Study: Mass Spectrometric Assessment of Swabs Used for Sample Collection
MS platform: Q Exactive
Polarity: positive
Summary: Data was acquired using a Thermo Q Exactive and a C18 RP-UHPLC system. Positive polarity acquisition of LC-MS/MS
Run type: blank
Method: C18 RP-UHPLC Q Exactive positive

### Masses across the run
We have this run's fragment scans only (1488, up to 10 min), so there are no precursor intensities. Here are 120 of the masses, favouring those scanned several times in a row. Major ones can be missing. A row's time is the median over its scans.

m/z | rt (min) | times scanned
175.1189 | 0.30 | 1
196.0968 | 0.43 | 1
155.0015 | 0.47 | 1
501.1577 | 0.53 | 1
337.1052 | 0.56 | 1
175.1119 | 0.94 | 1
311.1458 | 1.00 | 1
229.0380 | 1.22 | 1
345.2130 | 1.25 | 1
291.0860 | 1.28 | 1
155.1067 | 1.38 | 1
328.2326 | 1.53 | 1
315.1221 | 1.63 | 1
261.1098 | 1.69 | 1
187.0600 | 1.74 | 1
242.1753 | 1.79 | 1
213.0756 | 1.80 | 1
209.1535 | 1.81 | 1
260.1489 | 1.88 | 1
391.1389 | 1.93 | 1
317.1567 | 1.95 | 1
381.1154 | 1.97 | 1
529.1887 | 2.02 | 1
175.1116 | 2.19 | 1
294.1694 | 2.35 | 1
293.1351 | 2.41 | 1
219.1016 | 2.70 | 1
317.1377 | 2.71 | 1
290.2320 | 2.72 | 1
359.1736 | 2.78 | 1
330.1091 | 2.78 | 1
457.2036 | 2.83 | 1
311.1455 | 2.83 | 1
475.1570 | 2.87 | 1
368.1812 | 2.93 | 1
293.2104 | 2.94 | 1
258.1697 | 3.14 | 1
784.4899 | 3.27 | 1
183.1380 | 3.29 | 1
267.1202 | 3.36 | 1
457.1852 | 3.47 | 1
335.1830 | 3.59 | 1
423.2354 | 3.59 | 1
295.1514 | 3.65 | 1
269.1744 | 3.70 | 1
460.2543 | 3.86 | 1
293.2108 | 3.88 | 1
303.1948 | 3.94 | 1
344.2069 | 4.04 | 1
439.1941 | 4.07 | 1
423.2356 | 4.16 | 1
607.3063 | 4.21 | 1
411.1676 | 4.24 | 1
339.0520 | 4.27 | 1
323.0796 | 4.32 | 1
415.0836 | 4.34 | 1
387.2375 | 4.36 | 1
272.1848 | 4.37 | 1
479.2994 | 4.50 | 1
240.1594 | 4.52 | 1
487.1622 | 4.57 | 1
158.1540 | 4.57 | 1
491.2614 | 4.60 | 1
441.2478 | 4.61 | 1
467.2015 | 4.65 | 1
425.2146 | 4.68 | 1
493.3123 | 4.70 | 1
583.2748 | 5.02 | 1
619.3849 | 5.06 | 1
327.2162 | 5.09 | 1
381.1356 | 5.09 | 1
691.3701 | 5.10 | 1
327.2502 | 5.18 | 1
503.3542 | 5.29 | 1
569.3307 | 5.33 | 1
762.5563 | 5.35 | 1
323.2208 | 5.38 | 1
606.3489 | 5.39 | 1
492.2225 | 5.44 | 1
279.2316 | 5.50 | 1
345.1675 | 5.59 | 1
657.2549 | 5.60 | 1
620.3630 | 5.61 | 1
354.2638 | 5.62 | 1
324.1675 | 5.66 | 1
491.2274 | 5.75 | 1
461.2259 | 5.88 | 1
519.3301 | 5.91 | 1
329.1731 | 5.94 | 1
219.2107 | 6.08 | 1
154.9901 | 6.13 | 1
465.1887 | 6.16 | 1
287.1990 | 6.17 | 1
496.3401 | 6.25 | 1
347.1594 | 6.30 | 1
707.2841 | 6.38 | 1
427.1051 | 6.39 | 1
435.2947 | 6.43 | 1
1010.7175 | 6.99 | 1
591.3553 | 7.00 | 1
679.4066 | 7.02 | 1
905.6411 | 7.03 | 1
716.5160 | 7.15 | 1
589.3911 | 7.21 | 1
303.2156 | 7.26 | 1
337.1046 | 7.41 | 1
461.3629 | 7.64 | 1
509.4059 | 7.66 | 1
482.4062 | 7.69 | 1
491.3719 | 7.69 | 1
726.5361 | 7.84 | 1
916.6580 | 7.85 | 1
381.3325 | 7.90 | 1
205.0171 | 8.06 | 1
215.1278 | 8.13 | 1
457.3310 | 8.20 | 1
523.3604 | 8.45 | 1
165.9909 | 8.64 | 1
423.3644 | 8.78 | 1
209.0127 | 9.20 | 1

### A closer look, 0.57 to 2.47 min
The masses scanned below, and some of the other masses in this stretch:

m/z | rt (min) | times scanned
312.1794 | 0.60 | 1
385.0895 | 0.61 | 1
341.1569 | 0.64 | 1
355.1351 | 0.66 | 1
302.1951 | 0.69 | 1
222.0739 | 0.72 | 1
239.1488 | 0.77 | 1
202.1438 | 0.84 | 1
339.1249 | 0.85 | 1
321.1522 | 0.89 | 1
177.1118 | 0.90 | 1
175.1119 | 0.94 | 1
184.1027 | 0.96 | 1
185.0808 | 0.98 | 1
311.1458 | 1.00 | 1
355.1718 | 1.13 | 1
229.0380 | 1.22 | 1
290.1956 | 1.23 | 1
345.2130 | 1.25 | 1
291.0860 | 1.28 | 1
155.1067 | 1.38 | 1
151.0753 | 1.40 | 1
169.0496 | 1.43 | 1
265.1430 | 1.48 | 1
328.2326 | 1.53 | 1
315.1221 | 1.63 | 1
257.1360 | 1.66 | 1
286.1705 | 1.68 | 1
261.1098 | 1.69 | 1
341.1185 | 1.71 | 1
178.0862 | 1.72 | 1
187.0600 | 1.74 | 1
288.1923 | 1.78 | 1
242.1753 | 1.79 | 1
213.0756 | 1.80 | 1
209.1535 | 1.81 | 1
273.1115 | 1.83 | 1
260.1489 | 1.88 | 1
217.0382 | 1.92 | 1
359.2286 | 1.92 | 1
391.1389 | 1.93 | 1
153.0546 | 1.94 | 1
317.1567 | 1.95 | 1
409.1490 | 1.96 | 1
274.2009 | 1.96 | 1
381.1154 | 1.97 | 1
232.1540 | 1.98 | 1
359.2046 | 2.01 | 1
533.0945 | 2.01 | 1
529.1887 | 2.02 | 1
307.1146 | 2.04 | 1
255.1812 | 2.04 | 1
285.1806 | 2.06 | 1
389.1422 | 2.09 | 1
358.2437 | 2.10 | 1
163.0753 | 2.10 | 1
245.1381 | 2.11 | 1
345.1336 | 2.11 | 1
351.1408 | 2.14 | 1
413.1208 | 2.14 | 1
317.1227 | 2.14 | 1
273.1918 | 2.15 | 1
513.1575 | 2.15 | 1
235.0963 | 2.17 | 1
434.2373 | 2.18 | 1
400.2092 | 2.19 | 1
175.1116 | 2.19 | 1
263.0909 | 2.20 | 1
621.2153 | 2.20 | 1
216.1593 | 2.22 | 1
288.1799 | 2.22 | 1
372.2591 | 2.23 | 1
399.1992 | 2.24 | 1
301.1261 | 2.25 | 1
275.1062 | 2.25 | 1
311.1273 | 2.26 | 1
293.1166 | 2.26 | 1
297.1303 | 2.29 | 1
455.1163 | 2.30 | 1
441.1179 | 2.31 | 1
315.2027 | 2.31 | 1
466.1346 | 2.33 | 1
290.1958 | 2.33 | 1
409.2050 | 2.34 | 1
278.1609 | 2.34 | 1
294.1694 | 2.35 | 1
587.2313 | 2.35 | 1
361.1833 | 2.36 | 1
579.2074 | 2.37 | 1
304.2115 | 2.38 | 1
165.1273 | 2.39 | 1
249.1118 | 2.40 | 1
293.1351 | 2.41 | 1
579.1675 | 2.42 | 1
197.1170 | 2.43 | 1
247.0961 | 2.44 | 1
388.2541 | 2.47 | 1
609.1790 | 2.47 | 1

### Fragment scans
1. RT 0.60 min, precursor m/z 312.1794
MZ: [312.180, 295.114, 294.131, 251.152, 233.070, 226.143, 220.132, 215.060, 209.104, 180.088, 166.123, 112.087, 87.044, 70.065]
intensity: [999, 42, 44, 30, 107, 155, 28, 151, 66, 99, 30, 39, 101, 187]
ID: Precursor loses C6H10O4 to 166.123. Small ions: 166.123 C10H16NO+, 112.087 C5H10N3+, 87.044 C4H7O2+, 70.065 C4H8N+. Commonly read as 70.065 (proline immonium), though other structures fit.

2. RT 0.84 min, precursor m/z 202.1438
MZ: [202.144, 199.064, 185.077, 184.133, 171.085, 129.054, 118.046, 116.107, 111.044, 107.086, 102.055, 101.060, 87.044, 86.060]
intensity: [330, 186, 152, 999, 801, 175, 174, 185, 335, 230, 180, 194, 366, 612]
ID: Likely formula C10H19NO3 ([M+H]+, ion C10H20NO3+).
Fragment ions:
  86.060: C4H8NO+ (loss of C6H12O2)
  87.044: C4H7O2+ (loss of C6H13NO)
  101.060: C5H9O2+ (loss of C5H11NO)
  102.055: C4H8NO2+ (loss of C6H12O)
  107.086: C8H11+
  111.044: C6H7O2+
  116.107: C6H14NO+ (loss of C4H6O2)
  129.054: C6H9O3+ (loss of C4H11N)
  184.133: C10H18NO2+ (loss of H2O)
  202.144: C10H20NO3+ (precursor)

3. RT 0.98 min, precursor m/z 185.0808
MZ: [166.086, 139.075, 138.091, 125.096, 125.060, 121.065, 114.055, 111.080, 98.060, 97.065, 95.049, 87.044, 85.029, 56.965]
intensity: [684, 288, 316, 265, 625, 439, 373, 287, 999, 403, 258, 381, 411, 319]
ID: The ion is C9H13O4+.
Fragment ions:
  85.029: C4H5O2+ (loss of C5H8O2)
  87.044: C4H7O2+ (loss of C5H6O2)
  95.049: C6H7O+ (loss of C3H6O3)
  97.065: C6H9O+ (loss of C3H4O3)
  111.080: C7H11O+ (loss of C2H2O3)
  121.065: C8H9O+ (loss of CH2O2 + H2O)
  125.060: C7H9O2+ (loss of C2H4O2)
  139.075: C8H11O2+ (loss of CH2O2)

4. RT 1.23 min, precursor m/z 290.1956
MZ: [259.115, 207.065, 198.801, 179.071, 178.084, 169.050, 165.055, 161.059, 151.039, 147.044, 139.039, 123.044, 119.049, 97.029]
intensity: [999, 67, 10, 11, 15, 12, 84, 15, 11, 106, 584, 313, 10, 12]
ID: Unassigned.

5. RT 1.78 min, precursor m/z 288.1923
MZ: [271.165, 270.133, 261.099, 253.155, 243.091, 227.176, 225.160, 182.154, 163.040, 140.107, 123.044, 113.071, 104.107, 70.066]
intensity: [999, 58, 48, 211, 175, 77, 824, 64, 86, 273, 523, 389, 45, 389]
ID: The ion is C13H26N3O4+.
Fragment ions:
  70.066: C4H8N+
  104.107: C5H14NO+ (loss of C8H12N2O3)
  113.071: C5H9N2O+ (loss of C8H17NO3)
  123.044: C7H7O2+
  140.107: C8H14NO+ (loss of C5H12N2O3)
  182.154: C11H20NO+ (loss of C2H6N2O3)
  225.160: C12H21N2O2+ (loss of CH5NO2)
  227.176: C12H23N2O2+ (loss of CH3NO2)
  253.155: C13H21N2O3+ (loss of H2O + NH3)
  271.165: C13H23N2O4+ (loss of NH3)

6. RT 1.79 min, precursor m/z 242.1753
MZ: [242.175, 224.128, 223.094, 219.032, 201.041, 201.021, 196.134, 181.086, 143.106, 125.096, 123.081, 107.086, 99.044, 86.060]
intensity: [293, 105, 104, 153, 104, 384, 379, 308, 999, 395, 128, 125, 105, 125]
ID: The ion is C13H24NO3+.
Fragment ions:
  86.060: C4H8NO+ (loss of C9H16O2)
  99.044: C5H7O2+ (loss of C8H17NO)
  107.086: C8H11+ (loss of C5H13NO3)
  143.106: C8H15O2+ (loss of C5H9NO)
  196.134: C11H18NO2+ (loss of C2H6O)
  242.175: C13H24NO3+ (precursor)

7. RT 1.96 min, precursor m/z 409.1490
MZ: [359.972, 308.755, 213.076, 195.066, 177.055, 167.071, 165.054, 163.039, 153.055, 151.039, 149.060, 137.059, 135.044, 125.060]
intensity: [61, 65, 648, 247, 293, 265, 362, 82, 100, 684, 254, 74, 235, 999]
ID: Likely formula C20H24O9 ([M+H]+, ion C20H25O9+).
Structure candidates for C20H24O9 [M+H]+, most likely first:
  COc1cc(C(=O)C(CO)Oc2ccc(C(O)C(O)CO)cc2OC)ccc1O (in silico) 8%
  COc1cc(C(O)C(CO)Oc2c(OC)cc(C(=O)CO)cc2OC)ccc1O 3%
  none of these 89%
Fragment ions:
  125.060: C7H9O2+
  135.044: C8H7O2+
  137.059: C8H9O2+
  149.060: C9H9O2+
  151.039: C8H7O3+
  153.055: C8H9O3+
  163.039: C9H7O3+
  165.054: C9H9O3+
  167.071: C9H11O3+
  177.055: C10H9O3+
  195.066: C10H11O4+
  213.076: C10H13O5+ (loss of C10H12O4)

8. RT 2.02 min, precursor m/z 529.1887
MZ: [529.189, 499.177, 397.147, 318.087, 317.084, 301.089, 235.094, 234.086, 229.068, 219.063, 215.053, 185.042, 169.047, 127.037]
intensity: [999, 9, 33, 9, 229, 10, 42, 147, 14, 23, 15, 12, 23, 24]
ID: Level 3: related to the [M+Na]+ ion of a known compound, COc1cc(OC2OC(COC3OCC(O)(CO)C3O)C(O)C(O)C2O)cc(OC)c1O, with +C3H6 (+42.0470 Da). Likely C22H34O13, observed as [M+Na]+. The link is tentative.
Fragment ions:
  127.037: C4H8NaO3+
  219.063: C10H12NaO4+
  234.086: C11H15NaO4+•
  235.094: C11H16NaO4+
  301.089: C11H18NaO8+
  317.084: C11H18NaO9+
  397.147: C17H26NaO9+ (loss of C5H8O4)
  499.177: C21H32NaO12+ (loss of CH2O)
  529.189: C22H34NaO13+ (precursor)

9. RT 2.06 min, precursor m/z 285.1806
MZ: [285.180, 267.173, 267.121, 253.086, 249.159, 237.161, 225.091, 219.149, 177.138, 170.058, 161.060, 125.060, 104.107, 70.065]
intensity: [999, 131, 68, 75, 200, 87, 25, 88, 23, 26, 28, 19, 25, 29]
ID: Tentative composition C14H25N2O4+. Another ion of the same compound would help confirm this.
Fragment ions:
  70.065: C4H8N+
  104.107: C5H14NO+ (loss of C9H11NO3)
  125.060: C7H9O2+ (loss of C7H16N2O2)
  170.058: C8H10O4+•
  177.138: C11H17N2+ (loss of C3H8O4)
  219.149: C13H19N2O+
  237.161: C13H21N2O2+ (loss of CH4O2)
  249.159: C14H21N2O2+ (loss of 2 H2O)
  285.180: C14H25N2O4+ (precursor)

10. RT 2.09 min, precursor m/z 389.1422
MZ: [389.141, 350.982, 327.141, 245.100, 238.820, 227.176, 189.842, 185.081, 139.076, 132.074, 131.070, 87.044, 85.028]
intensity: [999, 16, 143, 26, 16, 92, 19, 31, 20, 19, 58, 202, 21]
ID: Small ions: 139.076 C8H11O2+, 131.070 C6H11O3+, 87.044 C4H7O2+, 85.028 C4H5O2+.

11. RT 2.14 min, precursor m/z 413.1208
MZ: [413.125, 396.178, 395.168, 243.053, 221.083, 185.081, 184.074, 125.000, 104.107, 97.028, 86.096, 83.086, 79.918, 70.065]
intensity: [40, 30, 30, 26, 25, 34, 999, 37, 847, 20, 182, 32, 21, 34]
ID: Small ions: 104.107 C5H14NO+, 86.096 C5H12N+. Commonly read as 104.107 (choline), though other structures fit.

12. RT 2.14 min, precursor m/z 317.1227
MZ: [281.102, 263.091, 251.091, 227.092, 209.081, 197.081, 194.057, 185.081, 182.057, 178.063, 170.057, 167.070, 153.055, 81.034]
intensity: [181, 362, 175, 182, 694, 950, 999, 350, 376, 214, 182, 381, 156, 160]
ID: Likely formula C14H20O8 ([M+H]+, ion C14H21O8+).
Fragment ions:
  81.034: C5H5O+
  153.055: C8H9O3+ (loss of C6H12O5)
  167.070: C9H11O3+ (loss of C5H10O5)
  170.057: C8H10O4+•
  178.063: C10H10O3+•
  182.057: C9H10O4+•
  185.081: C9H13O4+ (loss of C5H8O4)
  194.057: C10H10O4+•
  197.081: C10H13O4+ (loss of C4H8O4)
  209.081: C11H13O4+ (loss of C3H8O4)
  227.092: C11H15O5+ (loss of C3H6O3)
  251.091: C13H15O5+
  263.091: C14H15O5+ (loss of 3 H2O)
  281.102: C14H17O6+ (loss of 2 H2O)

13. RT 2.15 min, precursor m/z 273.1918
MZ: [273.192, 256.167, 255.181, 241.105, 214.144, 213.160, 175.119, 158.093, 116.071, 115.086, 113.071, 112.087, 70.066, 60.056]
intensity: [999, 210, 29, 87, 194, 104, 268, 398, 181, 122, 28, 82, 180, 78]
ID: Tentatively Arg-C6:0, CCCCCC(=O)NC(CCCNC(=N)N)C(=O)O or a related isomer (C12H24N4O3, [M+H]+). The candidate was generated in silico.
Fragment ions:
  70.066: C4H8N+
  112.087: C5H10N3+ (loss of C7H15NO3)
  113.071: C5H9N2O+ (loss of C7H16N2O2)
  115.086: C5H11N2O+ (loss of C7H14N2O2)
  116.071: C5H10NO2+ (loss of C7H15N3O)
  158.093: C6H12N3O2+ (loss of C6H13NO)
  175.119: C6H15N4O2+ (loss of C6H10O)
  213.160: C11H21N2O2+ (loss of CH4N2O)
  214.144: C11H20NO3+ (loss of CH5N3)
  255.181: C12H23N4O2+ (loss of H2O)
  273.192: C12H25N4O3+ (precursor)

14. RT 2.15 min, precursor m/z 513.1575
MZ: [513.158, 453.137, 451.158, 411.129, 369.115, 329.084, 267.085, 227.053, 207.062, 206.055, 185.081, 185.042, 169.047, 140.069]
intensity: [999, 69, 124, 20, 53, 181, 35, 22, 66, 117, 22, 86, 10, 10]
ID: Likely formula C21H30O13 ([M+Na]+, ion C21H30NaO13+).
Structure candidates for C21H30O13 [M+Na]+, most likely first:
  COc1cc(CO)cc(OC)c1OC1OC(COC(=O)CC(C)(O)CC(=O)O)C(O)C(O)C1O (in silico) 15%
  COc1cc(OC2OC(COC(=O)CC(C)(O)CC(=O)O)C(O)C(O)C2O)cc(OC)c1OC (in silico) 6%
  none of these 79%
Fragment ions:
  169.047: C6H10NaO4+
  185.042: C6H10NaO5+
  185.081: C9H13O4+
  206.055: C9H11NaO4+•
  207.062: C9H12NaO4+
  227.053: C8H12NaO6+
  267.085: C11H16NaO6+
  329.084: C12H18NaO9+ (loss of C9H12O4)
  369.115: C15H22NaO9+ (loss of C6H8O4)
  411.129: C19H23O10+
  451.158: C20H28NaO10+ (loss of CH2O3)
  453.137: C19H26NaO11+ (loss of C2H4O2)
  513.158: C21H30NaO13+ (precursor)

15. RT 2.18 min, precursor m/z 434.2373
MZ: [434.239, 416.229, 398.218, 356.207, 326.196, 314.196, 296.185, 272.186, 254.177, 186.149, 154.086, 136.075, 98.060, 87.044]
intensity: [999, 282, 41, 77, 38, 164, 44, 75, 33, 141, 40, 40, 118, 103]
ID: Level 4: C20H35NO9 | [M+H]+.
Fragment ions:
  87.044: C4H7O2+
  98.060: C5H8NO+
  136.075: C8H10NO+
  154.086: C8H12NO2+
  186.149: C10H20NO2+
  272.186: C14H26NO4+ (loss of C6H10O5)
  296.185: C16H26NO4+ (loss of C4H10O5)
  314.196: C16H28NO5+ (loss of C4H8O4)
  326.196: C17H28NO5+ (loss of C3H8O4)
  356.207: C18H30NO6+ (loss of C2H6O3)
  398.218: C20H32NO7+ (loss of 2 H2O)
  416.229: C20H34NO8+ (loss of H2O)
  434.239: C20H36NO9+ (precursor)

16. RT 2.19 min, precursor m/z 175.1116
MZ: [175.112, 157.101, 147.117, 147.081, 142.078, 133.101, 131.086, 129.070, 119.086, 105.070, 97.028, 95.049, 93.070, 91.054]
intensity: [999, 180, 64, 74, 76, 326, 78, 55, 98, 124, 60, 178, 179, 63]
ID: The ion is C12H15O+.
Fragment ions:
  91.054: C7H7+ (loss of C5H8O)
  93.070: C7H9+ (loss of C5H6O)
  95.049: C6H7O+ (loss of C6H8)
  105.070: C8H9+ (loss of C4H6O)
  119.086: C9H11+ (loss of C3H4O)
  129.070: C10H9+ (loss of C2H6O)
  131.086: C10H11+ (loss of C2H4O)
  133.101: C10H13+ (loss of C2H2O)
  142.078: C11H10+•
  147.081: C10H11O+ (loss of C2H4)
  147.117: C11H15+ (loss of CO)
  157.101: C12H13+ (loss of H2O)
  175.112: C12H15O+ (precursor)

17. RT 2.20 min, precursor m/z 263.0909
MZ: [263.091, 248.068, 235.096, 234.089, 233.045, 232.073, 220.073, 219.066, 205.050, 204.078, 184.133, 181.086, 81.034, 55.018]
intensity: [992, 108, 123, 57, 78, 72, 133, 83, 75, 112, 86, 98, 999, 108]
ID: The ion is C14H15O5+.
Fragment ions:
  55.018: C3H3O+
  81.034: C5H5O+ (loss of C9H10O4)
  181.086: C10H13O3+ (loss of C4H2O2)
  204.078: C12H12O3+•
  205.050: C11H9O4+ (loss of C3H6O)
  219.066: C12H11O4+ (loss of C2H4O)
  220.073: C12H12O4+•
  233.045: C12H9O5+ (loss of C2H6)
  235.096: C13H15O4+ (loss of CO)
  248.068: C13H12O5+•
  263.091: C14H15O5+ (precursor)

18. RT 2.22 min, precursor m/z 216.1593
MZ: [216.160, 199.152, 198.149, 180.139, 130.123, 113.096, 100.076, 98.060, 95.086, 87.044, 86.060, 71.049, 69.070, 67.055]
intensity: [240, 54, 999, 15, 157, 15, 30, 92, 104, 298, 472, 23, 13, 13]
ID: Likely formula C11H21NO3 ([M+H]+, ion C11H22NO3+).
Fragment ions:
  86.060: C4H8NO+ (loss of C7H14O2)
  87.044: C4H7O2+ (loss of C7H15NO)
  95.086: C7H11+ (loss of C4H11NO3)
  98.060: C5H8NO+ (loss of C6H14O2)
  130.123: C7H16NO+ (loss of C4H6O2)
  198.149: C11H20NO2+ (loss of H2O)
  216.160: C11H22NO3+ (precursor)

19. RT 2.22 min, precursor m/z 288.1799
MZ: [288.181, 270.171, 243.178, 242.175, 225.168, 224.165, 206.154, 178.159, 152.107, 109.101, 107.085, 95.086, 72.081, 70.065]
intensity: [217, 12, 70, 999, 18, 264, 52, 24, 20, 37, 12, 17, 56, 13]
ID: Likely formula C14H25NO5 ([M+H]+, ion C14H26NO5+).
Fragment ions:
  72.081: C4H10N+
  206.154: C13H20NO+
  224.165: C13H22NO2+ (loss of CH2O2 + H2O)
  242.175: C13H24NO3+ (loss of CH2O2)
  288.181: C14H26NO5+ (precursor)

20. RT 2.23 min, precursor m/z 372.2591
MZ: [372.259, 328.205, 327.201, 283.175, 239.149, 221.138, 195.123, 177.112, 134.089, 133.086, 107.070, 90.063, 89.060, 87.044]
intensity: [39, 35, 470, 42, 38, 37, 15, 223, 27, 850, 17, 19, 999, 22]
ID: Likely formula C16H34O8 ([M+NH4]+, ion C16H38NO8+). Likely class: Organooxygen compounds.
Structure candidates for C16H34O8 [M+NH4]+, most likely first:
  CCOCCOCCOCCOCCOCCOCCOCCO 20%
  none of these 80%
Fragment ions:
  89.060: C4H9O2+
  133.086: C6H13O3+
  177.112: C8H17O4+
  283.175: C12H27O7+ (loss of C4H11NO)
  327.201: C14H31O8+ (loss of C2H7N)
  372.259: C16H38NO8+ (precursor)

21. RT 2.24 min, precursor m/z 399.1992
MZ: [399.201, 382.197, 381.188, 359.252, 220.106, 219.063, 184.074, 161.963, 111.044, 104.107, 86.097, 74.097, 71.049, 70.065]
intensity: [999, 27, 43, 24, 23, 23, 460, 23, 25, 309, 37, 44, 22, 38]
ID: Small ions: 111.044 C6H7O2+, 104.107 C5H14NO+, 86.097 C5H12N+, 74.097 C4H12N+, 70.065 C4H8N+. Commonly read as 104.107 (choline), though other structures fit.

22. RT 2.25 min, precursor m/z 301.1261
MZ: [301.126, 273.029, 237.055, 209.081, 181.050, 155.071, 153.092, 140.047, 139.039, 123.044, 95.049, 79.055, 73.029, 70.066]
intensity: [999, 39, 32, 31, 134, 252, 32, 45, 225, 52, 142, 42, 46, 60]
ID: Small ions: 123.044 C7H7O2+, 95.049 C6H7O+, 79.055 C6H7+, 73.029 C3H5O2+, 70.066 C4H8N+. Commonly read as 70.066 (proline immonium), though other structures fit.

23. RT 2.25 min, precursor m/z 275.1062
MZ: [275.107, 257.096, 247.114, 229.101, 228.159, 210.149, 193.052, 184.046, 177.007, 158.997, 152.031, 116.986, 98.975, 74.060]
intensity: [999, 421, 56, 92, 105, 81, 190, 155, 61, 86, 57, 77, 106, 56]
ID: Tentative composition C19H15O2+.

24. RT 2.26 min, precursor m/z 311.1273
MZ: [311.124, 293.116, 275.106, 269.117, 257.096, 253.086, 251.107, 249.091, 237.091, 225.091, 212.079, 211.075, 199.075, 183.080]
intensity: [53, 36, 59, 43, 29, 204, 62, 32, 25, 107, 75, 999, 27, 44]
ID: Likely formula C19H18O4 ([M+H]+, ion C19H19O4+).
Structure candidates for C19H18O4 [M+H]+, most likely first:
  O=C1CCc2ccc(O)c(c2)-c2cc(ccc2O)CCC(=O)C1 (in silico) 11%
  O=C1C=CC(O)Cc2ccc(O)c(c2)-c2cc(ccc2O)CC1 6%
  none of these 83%
Fragment ions:
  183.080: C13H11O+ (loss of C6H8O3)
  211.075: C14H11O2+ (loss of C5H8O2)
  225.091: C15H13O2+ (loss of C4H6O2)
  251.107: C17H15O2+ (loss of C2H4O2)
  253.086: C16H13O3+ (loss of C3H6O)
  269.117: C17H17O3+ (loss of C2H2O)
  275.106: C19H15O2+ (loss of 2 H2O)

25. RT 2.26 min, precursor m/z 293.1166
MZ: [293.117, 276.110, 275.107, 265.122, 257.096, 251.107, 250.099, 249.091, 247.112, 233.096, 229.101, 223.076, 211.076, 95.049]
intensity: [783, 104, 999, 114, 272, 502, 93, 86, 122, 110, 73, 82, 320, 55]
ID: Comes out with scan 24, and the two masses fit one molecule, C19H18O4, as [M+H]+ there and [M+H-H2O]+ here. That would make the ion C19H17O3+.
Fragment ions:
  95.049: C6H7O+ (loss of C13H10O2)
  211.076: C14H11O2+ (loss of C5H6O)
  223.076: C15H11O2+ (loss of C4H6O)
  229.101: C18H13+ (loss of CH2O2 + H2O)
  233.096: C17H13O+ (loss of C2H4O2)
  247.112: C18H15O+ (loss of CH2O2)
  249.091: C17H13O2+ (loss of C2H4O)
  251.107: C17H15O2+ (loss of C2H2O)
  257.096: C19H13O+ (loss of 2 H2O)
  265.122: C18H17O2+ (loss of CO)
  275.107: C19H15O2+ (loss of H2O)
  293.117: C19H17O3+ (precursor)

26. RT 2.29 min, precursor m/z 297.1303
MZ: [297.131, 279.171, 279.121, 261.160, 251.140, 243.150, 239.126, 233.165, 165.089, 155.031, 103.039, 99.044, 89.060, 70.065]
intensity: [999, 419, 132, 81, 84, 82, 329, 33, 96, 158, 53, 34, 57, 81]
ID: Precursor loses H2O to 279.121, C5H8O4 to 165.089. Small ions: 103.039 C4H7O3+, 99.044 C5H7O2+, 89.060 C4H9O2+, 70.065 C4H8N+. Commonly read as 70.065 (proline immonium), though other structures fit.

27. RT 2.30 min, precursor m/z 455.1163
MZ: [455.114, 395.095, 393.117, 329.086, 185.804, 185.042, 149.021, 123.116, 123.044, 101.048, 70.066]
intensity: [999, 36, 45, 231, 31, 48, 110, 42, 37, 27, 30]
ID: Precursor loses C2H4O2 to 395.095. Small ions: 123.044 C7H7O2+, 70.066 C4H8N+. Tentative formulas, best first: C25H19N4O3S+ 0.25.

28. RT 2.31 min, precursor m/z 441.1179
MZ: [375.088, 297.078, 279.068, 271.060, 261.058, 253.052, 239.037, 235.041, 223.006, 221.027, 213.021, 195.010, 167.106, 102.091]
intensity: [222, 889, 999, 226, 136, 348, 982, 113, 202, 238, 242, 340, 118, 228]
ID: Small ions: 102.091 C5H12NO+.

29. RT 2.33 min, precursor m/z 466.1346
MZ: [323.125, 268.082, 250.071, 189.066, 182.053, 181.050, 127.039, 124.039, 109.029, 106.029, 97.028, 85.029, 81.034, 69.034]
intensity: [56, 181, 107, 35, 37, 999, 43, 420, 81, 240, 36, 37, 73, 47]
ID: Likely formula C21H23NO11 ([M+H]+, ion C21H24NO11+). Likely class: Tannins.
Fragment ions:
  69.034: C4H5O+
  81.034: C5H5O+
  106.029: C6H4NO+
  109.029: C6H5O2+
  124.039: C6H6NO2+
  127.039: C6H7O3+
  181.050: C9H9O4+
  250.071: C12H12NO5+
  268.082: C12H14NO6+ (loss of C9H10O5)

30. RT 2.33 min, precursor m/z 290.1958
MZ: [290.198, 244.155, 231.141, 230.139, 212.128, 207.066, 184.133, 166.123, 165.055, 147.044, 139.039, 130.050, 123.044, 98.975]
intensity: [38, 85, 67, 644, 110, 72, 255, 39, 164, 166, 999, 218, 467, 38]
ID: Tentative composition C14H28NO5+. Another ion of the same compound would help confirm this.
Fragment ions:
  123.044: C7H7O2+
  130.050: C5H8NO3+ (loss of C9H20O2)
  139.039: C7H7O3+
  147.044: C9H7O2+
  184.133: C10H18NO2+ (loss of C4H10O3)
  212.128: C11H18NO3+
  230.139: C11H20NO4+ (loss of C3H8O)
  290.198: C14H28NO5+ (precursor)

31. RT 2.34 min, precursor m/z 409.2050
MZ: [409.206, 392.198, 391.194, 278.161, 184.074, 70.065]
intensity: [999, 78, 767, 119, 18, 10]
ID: Precursor loses H2O to 391.194.

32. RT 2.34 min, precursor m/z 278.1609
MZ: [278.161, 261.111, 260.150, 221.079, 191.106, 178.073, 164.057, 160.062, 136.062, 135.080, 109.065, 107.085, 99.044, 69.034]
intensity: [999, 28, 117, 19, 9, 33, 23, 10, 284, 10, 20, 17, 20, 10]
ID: Tentative composition C13H20N5O2+.
Fragment ions:
  99.044: C5H7O2+ (loss of C8H13N5)
  107.085: C8H11+ (loss of C5H9N5O2)
  109.065: C7H9O+ (loss of C6H11N5O)
  136.062: C5H6N5+ (loss of C8H14O2)
  164.057: C6H6N5O+ (loss of C7H14O)
  178.073: C7H8N5O+ (loss of C6H12O)
  260.150: C13H18N5O+ (loss of H2O)
  278.161: C13H20N5O2+ (precursor)

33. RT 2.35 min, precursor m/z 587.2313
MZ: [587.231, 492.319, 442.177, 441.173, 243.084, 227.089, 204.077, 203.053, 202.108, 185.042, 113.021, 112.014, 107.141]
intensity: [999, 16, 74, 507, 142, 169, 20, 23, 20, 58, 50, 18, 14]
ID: Likely formula C25H40O14 ([M+Na]+, ion C25H40NaO14+).
Fragment ions:
  113.021: C3H6NaO3+
  185.042: C6H10NaO5+
  203.053: C6H12NaO6+
  227.089: C9H16NaO5+
  243.084: C9H16NaO6+
  441.173: C19H30NaO10+ (loss of C6H10O4)
  587.231: C25H40NaO14+ (precursor)

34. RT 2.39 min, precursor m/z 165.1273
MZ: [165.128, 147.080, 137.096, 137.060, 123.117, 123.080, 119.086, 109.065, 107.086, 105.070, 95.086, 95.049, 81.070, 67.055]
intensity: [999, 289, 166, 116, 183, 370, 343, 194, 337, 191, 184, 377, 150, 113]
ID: The ion is C11H17O+.
Fragment ions:
  67.055: C5H7+ (loss of C6H10O)
  81.070: C6H9+ (loss of C5H8O)
  95.049: C6H7O+ (loss of C5H10)
  95.086: C7H11+ (loss of C4H6O)
  105.070: C8H9+ (loss of C3H8O)
  107.086: C8H11+ (loss of C3H6O)
  109.065: C7H9O+ (loss of C4H8)
  119.086: C9H11+ (loss of C2H6O)
  123.117: C9H15+ (loss of C2H2O)
  137.096: C9H13O+ (loss of C2H4)
  165.128: C11H17O+ (precursor)

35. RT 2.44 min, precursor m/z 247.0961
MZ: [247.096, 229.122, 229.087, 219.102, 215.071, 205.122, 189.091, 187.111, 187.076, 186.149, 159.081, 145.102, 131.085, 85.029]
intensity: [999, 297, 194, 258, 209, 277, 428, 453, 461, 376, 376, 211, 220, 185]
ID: The ion is C14H15O4+.
Fragment ions:
  85.029: C4H5O2+ (loss of C10H10O2)
  131.085: C10H11+ (loss of C4H4O4)
  145.102: C11H13+ (loss of C3H2O4)
  159.081: C11H11O+ (loss of C3H4O3)
  187.076: C12H11O2+ (loss of C2H4O2)
  189.091: C12H13O2+ (loss of C2H2O2)
  215.071: C13H11O3+ (loss of CH4O)
  219.102: C13H15O3+ (loss of CO)
  229.087: C14H13O3+ (loss of H2O)
  247.096: C14H15O4+ (precursor)

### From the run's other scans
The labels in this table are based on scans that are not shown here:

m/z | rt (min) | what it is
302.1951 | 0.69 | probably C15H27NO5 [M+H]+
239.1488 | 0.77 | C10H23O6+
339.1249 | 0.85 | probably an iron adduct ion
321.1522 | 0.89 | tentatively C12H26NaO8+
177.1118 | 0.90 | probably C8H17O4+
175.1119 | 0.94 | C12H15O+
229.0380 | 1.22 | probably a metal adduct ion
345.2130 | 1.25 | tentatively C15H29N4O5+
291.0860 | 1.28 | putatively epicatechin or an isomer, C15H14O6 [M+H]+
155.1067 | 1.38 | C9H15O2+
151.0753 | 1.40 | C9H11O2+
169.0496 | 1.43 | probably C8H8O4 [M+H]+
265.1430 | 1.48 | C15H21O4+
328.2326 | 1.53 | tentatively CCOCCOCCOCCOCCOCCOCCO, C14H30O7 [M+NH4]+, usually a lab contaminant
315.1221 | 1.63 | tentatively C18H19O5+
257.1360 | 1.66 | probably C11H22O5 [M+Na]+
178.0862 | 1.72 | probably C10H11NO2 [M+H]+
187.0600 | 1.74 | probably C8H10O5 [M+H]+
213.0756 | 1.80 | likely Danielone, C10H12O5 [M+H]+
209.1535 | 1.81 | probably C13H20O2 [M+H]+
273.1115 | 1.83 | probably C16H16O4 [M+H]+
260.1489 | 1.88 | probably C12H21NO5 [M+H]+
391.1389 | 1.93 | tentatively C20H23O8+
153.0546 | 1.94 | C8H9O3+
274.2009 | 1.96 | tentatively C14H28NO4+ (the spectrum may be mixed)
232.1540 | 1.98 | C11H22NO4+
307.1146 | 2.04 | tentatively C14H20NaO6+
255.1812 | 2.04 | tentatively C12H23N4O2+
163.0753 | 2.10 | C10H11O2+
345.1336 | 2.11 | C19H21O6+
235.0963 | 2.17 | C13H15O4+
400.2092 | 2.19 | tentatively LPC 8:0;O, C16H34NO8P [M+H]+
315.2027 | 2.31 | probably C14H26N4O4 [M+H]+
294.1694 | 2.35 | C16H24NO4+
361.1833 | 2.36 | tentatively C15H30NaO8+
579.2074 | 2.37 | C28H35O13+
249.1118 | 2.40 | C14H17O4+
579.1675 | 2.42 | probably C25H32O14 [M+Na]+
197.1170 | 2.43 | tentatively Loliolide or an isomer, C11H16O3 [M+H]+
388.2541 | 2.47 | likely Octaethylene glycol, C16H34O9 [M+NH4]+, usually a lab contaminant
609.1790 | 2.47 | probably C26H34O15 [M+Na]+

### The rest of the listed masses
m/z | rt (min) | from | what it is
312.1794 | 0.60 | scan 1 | unknown
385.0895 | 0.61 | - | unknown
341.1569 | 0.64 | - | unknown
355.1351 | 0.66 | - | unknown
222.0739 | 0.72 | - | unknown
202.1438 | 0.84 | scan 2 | probably C10H19NO3 [M+H]+
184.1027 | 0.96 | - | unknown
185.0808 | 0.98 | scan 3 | C9H13O4+
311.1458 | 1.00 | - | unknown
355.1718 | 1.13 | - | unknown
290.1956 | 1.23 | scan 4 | unknown
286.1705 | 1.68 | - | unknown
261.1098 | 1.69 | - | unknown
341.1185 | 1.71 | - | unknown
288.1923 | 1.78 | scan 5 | C13H26N3O4+
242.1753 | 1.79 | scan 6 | C13H24NO3+
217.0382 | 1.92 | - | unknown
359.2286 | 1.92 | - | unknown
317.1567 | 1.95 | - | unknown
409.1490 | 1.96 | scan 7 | probably C20H24O9 [M+H]+
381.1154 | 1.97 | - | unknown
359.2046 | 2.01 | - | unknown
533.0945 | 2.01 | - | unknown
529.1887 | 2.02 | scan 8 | probably C22H34O13 [M+Na]+
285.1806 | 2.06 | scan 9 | tentatively C14H25N2O4+
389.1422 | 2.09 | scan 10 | unknown
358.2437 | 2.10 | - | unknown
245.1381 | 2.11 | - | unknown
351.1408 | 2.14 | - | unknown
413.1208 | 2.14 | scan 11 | unknown
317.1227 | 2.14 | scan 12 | probably C14H20O8 [M+H]+
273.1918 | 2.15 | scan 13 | tentatively Arg-C6:0 or an isomer, C12H24N4O3 [M+H]+
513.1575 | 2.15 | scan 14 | probably C21H30O13 [M+Na]+
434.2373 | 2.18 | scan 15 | probably C20H35NO9 [M+H]+
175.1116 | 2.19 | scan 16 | C12H15O+
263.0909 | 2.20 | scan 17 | C14H15O5+
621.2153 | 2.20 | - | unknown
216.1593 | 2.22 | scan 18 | probably C11H21NO3 [M+H]+
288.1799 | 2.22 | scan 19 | probably C14H25NO5 [M+H]+
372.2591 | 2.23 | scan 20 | probably C16H34O8 [M+NH4]+, in a PEG-type series, so probably a contaminant
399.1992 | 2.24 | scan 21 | unknown
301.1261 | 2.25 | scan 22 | unknown
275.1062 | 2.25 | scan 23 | tentatively C19H15O2+
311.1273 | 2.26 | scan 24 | probably C19H18O4 [M+H]+
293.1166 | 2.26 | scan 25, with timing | probably [M+H-H2O]+ of the molecule that gives 311.1273 (C19H18O4)
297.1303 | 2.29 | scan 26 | unknown
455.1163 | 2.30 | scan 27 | unknown
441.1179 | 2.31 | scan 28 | unknown
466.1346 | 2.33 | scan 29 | probably C21H23NO11 [M+H]+
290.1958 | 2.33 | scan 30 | tentatively C14H28NO5+
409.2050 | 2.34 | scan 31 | unknown
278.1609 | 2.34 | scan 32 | tentatively C13H20N5O2+
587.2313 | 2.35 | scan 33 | probably C25H40O14 [M+Na]+
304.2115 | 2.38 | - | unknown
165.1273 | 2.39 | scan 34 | C11H17O+
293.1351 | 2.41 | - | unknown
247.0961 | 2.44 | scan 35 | C14H15O4+

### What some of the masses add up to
- At 2.26 min, 2 masses probably come from one molecule, C19H18O4: 311.1273 [M+H]+ and 293.1166 [M+H-H2O]+.